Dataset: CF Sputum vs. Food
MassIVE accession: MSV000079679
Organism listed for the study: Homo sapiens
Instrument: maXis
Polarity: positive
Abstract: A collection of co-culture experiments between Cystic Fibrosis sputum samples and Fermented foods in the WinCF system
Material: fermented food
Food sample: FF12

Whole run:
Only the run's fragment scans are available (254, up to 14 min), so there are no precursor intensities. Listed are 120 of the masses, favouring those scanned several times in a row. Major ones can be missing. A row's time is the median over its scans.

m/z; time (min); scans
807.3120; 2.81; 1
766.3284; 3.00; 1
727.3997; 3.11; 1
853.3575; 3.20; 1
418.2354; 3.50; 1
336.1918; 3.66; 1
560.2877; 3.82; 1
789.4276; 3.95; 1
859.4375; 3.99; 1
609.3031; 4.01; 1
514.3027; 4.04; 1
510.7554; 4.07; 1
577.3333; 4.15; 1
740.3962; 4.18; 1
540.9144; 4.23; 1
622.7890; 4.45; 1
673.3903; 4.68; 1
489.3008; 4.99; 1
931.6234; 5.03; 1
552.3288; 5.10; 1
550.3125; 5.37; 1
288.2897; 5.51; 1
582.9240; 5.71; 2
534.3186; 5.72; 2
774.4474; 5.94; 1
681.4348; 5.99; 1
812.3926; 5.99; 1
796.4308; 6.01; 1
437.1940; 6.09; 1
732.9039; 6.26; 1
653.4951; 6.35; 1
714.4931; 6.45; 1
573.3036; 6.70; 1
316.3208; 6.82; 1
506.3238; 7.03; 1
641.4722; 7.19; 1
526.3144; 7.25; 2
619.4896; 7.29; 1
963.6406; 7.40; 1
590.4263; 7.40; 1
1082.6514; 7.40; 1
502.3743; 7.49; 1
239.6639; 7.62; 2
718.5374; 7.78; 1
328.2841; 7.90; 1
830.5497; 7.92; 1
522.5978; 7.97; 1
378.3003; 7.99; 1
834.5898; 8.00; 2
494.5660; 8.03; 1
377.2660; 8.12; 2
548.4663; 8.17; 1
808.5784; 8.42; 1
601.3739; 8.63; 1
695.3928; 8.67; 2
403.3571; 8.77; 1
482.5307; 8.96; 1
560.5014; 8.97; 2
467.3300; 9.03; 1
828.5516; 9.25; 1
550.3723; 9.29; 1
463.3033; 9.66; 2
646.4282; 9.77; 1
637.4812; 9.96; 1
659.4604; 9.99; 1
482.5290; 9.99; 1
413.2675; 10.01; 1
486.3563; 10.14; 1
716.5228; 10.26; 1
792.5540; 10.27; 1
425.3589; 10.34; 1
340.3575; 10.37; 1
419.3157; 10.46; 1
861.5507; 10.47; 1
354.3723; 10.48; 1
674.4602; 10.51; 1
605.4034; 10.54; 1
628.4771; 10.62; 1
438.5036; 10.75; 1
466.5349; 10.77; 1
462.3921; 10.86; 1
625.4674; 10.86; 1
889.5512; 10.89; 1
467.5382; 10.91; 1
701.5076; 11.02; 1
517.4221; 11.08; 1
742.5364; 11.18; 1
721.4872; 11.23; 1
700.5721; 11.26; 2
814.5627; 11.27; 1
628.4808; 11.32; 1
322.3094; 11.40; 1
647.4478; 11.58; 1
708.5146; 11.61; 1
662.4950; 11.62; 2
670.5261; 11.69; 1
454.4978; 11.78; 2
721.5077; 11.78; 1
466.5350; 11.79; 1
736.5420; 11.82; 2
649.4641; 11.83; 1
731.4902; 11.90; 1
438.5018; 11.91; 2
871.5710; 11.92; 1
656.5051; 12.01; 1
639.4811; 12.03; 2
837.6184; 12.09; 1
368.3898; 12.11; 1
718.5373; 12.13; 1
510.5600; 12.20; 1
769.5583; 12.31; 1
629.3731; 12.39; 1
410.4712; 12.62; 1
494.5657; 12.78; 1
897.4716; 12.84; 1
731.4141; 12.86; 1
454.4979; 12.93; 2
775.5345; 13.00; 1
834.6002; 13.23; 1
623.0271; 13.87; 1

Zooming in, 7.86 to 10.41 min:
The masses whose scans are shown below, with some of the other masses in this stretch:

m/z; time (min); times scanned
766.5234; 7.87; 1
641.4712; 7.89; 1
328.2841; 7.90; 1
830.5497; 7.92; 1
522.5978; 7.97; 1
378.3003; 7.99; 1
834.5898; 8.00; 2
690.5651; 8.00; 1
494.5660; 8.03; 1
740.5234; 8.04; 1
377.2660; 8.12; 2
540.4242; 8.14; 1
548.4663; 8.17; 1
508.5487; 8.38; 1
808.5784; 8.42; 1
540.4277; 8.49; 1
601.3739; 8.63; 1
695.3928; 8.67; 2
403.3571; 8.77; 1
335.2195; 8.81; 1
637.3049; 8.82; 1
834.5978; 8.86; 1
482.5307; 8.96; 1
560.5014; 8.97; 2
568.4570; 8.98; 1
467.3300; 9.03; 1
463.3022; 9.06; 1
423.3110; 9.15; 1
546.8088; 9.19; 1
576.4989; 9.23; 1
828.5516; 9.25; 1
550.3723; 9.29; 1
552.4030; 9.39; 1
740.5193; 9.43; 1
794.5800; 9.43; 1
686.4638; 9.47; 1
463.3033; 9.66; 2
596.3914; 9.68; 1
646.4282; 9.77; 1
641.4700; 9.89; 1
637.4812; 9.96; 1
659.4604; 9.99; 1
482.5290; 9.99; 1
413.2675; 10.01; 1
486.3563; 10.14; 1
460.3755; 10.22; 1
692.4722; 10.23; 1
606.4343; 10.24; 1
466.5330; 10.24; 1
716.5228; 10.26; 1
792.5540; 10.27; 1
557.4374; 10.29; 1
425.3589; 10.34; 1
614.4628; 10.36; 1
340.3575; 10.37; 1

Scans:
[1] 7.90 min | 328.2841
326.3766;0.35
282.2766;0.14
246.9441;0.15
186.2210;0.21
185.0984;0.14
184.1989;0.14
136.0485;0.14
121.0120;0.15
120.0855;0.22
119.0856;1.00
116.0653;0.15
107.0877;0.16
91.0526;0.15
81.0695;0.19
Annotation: Composition C19H38NO3+; not identified further. Much of the strong signal is not assigned to this ion.

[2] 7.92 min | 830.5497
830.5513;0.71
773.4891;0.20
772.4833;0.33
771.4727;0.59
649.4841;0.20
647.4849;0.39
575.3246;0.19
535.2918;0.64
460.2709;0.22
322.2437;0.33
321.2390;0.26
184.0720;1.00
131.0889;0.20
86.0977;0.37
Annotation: Best ion formula, uncertain: C42H82NNaO11P+. This ion alone may not settle the call.

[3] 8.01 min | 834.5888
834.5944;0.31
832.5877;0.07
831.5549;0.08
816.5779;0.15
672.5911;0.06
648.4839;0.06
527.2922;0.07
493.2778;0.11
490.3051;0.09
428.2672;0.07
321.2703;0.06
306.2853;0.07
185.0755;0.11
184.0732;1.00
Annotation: Losses from the precursor: H2O to 816.5779.

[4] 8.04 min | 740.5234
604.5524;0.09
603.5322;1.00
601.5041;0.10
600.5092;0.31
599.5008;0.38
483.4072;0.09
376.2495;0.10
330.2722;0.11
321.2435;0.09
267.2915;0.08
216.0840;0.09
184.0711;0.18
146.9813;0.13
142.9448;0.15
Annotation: Composition C41H75NO8P+; not identified further.

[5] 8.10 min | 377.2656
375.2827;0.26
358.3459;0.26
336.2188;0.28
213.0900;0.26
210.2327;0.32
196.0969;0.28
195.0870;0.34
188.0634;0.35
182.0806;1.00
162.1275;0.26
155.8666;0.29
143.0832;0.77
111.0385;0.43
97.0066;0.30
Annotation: Fragments with one fitting formula: 162.1275 C11H16N+.

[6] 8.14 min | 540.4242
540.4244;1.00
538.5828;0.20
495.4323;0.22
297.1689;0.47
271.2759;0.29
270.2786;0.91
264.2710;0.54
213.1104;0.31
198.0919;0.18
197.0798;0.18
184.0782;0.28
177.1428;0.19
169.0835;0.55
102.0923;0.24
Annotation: Best ion formula, uncertain: C31H58NO6+. A better scan would help confirm this.

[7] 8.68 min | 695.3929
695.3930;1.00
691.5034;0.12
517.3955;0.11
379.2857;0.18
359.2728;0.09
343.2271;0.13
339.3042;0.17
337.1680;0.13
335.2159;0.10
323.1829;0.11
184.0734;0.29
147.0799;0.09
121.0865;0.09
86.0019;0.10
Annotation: Fragments with one fitting formula: 121.0865 C5H13O3+.

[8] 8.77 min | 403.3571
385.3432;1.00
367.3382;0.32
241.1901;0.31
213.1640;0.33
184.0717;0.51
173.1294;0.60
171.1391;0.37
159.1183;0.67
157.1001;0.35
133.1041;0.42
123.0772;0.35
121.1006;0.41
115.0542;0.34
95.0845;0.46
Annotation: Fragments with one fitting formula: 121.1006 C9H13+, 115.0542 C9H7+.

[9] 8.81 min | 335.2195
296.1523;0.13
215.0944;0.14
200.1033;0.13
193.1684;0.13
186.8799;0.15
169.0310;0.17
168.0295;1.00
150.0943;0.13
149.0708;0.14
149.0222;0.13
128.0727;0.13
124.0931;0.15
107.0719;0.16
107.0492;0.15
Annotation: Fragments with one fitting formula: 107.0492 C7H7O+.

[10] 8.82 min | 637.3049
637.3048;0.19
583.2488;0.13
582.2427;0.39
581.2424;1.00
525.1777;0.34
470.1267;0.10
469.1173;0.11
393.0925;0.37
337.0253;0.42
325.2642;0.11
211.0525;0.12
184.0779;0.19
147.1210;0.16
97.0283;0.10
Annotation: Losses from the precursor: C4H8 to 581.2424.

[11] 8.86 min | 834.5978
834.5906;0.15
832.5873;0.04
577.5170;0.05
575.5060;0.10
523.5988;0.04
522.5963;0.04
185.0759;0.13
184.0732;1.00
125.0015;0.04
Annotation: Fragments are those of a phosphatidylcholine. Mass fits PC 40:6, C48H84NO8P, as [M+H]+.
Peaks: 184.0732 C5H15NO4P+ | 522.5963 C36H76N+ | 575.5060 C37H67O4+ | 577.5170 C37H69O4+

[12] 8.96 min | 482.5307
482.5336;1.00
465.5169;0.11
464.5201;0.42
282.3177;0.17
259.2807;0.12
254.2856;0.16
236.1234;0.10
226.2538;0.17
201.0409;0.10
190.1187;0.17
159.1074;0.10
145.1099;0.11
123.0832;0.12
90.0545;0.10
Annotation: Losses from the precursor: H2O to 464.5201. Fragments with one fitting formula: 90.0545 C3H8NO2+.

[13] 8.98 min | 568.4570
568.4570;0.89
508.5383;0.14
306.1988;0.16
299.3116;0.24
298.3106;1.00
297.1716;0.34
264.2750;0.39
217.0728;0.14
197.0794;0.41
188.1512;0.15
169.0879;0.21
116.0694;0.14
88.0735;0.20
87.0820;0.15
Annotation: Best ion formula, uncertain: C33H62NO6+.

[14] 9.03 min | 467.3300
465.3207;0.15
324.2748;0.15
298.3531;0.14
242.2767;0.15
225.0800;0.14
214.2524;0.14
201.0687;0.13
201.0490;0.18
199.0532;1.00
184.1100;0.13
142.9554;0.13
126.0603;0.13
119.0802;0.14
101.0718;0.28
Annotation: Fragments with one fitting formula: 101.0718 C4H9N2O+.

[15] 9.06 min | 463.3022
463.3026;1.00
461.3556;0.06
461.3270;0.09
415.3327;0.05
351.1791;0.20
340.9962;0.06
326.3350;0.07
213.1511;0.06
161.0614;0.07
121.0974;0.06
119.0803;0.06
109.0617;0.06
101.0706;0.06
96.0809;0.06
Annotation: Fragments with one fitting formula: 121.0974 C4H13N2O2+, 101.0706 C4H9N2O+, 96.0809 C6H10N+.

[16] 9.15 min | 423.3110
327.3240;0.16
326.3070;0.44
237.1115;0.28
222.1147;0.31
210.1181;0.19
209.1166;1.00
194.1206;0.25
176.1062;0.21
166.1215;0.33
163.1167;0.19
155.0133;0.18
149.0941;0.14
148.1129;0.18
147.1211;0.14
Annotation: Best ion formula, uncertain: C25H43O5+. Much of the strong signal is not assigned to this ion.

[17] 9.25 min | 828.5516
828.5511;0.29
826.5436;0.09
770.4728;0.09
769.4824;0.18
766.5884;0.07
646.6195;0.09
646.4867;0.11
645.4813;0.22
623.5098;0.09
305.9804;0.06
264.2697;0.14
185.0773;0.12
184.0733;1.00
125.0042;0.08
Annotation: Probably PC 40:9, C48H78NO8P, as [M+H]+. (p = 0.74).
Peaks: 184.0733 C5H15NO4P+ | 264.2697 C18H34N+ | 646.4867 C42H64NO4+ | 769.4824 C45H70O8P+ loss of C3H9N | 770.4728 C44H69NO8P+ loss of C4H10

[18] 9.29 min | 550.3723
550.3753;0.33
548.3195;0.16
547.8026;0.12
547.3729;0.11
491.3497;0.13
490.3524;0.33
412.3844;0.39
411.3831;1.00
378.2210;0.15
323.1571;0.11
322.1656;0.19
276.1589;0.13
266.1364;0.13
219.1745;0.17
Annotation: Losses from the precursor: C2H4O2 to 490.3524.

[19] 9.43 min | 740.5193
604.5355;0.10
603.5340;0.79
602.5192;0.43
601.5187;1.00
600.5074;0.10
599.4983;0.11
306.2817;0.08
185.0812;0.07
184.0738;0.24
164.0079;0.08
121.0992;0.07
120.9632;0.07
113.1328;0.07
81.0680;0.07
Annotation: Best ion formula, uncertain: C41H75NO8P+. A better scan would help confirm this. (p = 0.63).
Peaks: 113.1328 C8H17+ | 184.0738 C5H15NO4P+ | 185.0812 C9H13O4+ | 601.5187 C39H69O4+ | 603.5340 C39H71O4+

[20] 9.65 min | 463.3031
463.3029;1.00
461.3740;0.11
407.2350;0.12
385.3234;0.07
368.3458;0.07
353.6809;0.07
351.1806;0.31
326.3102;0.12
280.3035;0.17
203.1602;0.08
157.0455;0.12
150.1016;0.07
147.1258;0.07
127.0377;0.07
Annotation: Not annotated.

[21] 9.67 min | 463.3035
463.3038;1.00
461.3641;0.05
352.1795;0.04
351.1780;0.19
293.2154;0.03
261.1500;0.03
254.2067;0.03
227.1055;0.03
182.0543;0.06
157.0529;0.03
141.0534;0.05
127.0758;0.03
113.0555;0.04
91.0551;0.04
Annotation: Best ion formula, uncertain: C25H44NaO6+.

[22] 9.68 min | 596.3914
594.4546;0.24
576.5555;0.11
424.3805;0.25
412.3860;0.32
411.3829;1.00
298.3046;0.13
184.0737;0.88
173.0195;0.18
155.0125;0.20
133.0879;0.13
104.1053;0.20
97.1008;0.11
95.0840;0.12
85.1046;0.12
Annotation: Probably PS O-23:0, C29H58NO9P, as [M+H]+. (p = 0.74).
Peaks: 97.1008 C7H13+ | 133.0879 C9H11N+• | 184.0737 C5H15NO4P+ | 411.3829 C26H51O3+ | 424.3805 C26H50NO3+

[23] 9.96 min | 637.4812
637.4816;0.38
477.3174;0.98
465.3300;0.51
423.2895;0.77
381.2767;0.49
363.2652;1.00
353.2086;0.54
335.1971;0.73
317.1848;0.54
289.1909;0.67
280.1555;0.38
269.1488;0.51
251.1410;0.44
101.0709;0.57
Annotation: Fragments with one fitting formula: 101.0709 C4H9N2O+.

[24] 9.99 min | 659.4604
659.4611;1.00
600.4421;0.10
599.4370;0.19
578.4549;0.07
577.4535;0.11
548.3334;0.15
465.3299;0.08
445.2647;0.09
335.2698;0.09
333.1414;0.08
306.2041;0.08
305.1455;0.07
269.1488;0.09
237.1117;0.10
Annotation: Best ion formula, uncertain: C36H64N2NaO7+. The call may need more than this one scan. (p = 0.54).
Peaks: 237.1117 C13H17O4+ | 306.2041 C16H29NNaO3+ | 333.1414 C15H22N2NaO5+ | 465.3299 C24H46N2NaO5+ | 577.4535 C32H62N2NaO5+ loss of C4H2O2 | 659.4611 C36H64N2NaO7+ precursor

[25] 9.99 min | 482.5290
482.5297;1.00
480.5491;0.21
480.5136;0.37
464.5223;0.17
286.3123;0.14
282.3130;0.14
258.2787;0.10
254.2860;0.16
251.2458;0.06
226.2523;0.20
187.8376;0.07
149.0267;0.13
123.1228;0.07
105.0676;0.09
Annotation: Composition C32H68NO+; not identified further. A better scan would help confirm this.

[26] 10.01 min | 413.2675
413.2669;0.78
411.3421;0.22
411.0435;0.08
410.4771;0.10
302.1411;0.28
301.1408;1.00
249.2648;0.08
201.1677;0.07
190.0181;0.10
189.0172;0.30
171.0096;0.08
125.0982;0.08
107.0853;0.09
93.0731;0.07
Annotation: C24H38NaO4+; most likely C24H38O4 as [M+Na]+. No structure assigned. (p = 0.71). Likely class: Benzene and substituted derivatives.
Possible structures for C24H38O4 [M+Na]+ (probability): Dioctyl Phthalate, CCCCCCCCOC(=O)c1ccccc1C(=O)OCCCCCCCC, p=13% | Diisooctyl phthalate, CC(C)CCCCCOC(=O)c1ccccc1C(=O)OCCCCCC(C)C, p=8% | something else, p=79%
Peaks: 107.0853 C8H11+ | 301.1408 C16H22NaO4+ | 413.2669 C24H38NaO4+ precursor

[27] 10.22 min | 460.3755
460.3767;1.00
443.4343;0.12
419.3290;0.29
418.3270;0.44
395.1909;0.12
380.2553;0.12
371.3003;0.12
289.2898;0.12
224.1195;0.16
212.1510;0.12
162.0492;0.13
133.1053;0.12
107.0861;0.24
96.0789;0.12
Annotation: Fragments with one fitting formula: 107.0861 C8H11+.

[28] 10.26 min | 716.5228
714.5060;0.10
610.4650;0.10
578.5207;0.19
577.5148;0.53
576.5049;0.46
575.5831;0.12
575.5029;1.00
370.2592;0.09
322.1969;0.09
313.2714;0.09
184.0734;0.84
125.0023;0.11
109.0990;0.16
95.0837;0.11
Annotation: Composition C39H75NO8P+; not identified further. (p = 1.00). Likely class: Glycerophospholipids.
Peaks: 184.0734 C5H15NO4P+ | 370.2592 C20H36NO5+ | 575.5029 C37H67O4+

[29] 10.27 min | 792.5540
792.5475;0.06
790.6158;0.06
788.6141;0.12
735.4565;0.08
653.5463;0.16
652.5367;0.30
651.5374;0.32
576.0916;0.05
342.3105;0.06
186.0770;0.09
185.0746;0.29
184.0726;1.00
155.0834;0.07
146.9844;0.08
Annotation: Best ion formula, uncertain: C45H79NO8P+. (p = 0.81). Likely class: Glycerophospholipids.
Peaks: 146.9844 C4H4O4P+ | 155.0834 C5H16O3P+ | 184.0726 C5H15NO4P+ | 651.5374 C43H71O4+ | 792.5475 C45H79NO8P+ precursor

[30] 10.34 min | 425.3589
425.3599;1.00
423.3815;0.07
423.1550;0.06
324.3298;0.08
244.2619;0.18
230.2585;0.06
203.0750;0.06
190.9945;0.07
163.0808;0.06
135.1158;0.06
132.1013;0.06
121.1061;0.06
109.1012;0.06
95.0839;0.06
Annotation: Fragments with one fitting formula: 109.1012 C8H13+.

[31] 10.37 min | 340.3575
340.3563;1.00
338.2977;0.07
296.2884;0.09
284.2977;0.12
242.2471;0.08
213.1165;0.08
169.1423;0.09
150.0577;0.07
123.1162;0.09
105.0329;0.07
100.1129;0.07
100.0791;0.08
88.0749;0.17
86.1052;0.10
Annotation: Best ion formula, uncertain: C22H46NO+. A better scan would help confirm this.

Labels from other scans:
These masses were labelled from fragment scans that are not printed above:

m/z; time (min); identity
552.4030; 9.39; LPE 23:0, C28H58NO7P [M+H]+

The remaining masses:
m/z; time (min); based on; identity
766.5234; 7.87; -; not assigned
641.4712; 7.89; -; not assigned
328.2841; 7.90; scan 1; probably C19H38NO3+ (the spectrum may be mixed)
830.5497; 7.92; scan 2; tentatively C42H82NNaO11P+
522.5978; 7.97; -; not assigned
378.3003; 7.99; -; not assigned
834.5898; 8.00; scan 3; not assigned
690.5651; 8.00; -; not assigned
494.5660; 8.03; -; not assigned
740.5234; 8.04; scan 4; probably C41H75NO8P+
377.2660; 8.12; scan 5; not assigned
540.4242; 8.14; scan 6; tentatively C31H58NO6+
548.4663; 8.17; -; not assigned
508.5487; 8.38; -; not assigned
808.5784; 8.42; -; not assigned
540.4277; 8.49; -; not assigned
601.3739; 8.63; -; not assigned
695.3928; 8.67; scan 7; not assigned
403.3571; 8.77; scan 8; not assigned
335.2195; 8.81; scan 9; not assigned
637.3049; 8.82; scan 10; not assigned
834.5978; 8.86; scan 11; PC 40:6, C48H84NO8P [M+H]+
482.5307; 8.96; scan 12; not assigned
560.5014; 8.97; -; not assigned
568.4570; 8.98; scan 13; tentatively C33H62NO6+
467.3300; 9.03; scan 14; not assigned
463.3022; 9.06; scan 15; not assigned
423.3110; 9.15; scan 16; tentatively C25H43O5+ (the spectrum may be mixed)
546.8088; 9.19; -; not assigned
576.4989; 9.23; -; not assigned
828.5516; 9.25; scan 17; likely PC 40:9, C48H78NO8P [M+H]+
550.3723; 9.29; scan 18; not assigned
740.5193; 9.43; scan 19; tentatively C41H75NO8P+
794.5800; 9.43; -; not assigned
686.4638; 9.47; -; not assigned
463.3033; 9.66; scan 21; tentatively C25H44NaO6+
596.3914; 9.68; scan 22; likely PS O-23:0, C29H58NO9P [M+H]+
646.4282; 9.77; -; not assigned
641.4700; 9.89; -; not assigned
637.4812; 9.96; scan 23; not assigned
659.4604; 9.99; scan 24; tentatively C36H64N2NaO7+
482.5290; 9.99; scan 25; probably C32H68NO+
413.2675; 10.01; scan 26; probably C24H38O4 [M+Na]+
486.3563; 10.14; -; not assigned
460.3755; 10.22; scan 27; not assigned
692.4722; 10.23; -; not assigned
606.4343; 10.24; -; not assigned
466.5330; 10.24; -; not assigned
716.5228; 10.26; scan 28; C39H75NO8P+
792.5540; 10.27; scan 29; tentatively C45H79NO8P+
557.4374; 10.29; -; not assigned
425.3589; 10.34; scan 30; not assigned
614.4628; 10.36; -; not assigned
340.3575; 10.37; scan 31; tentatively C22H46NO+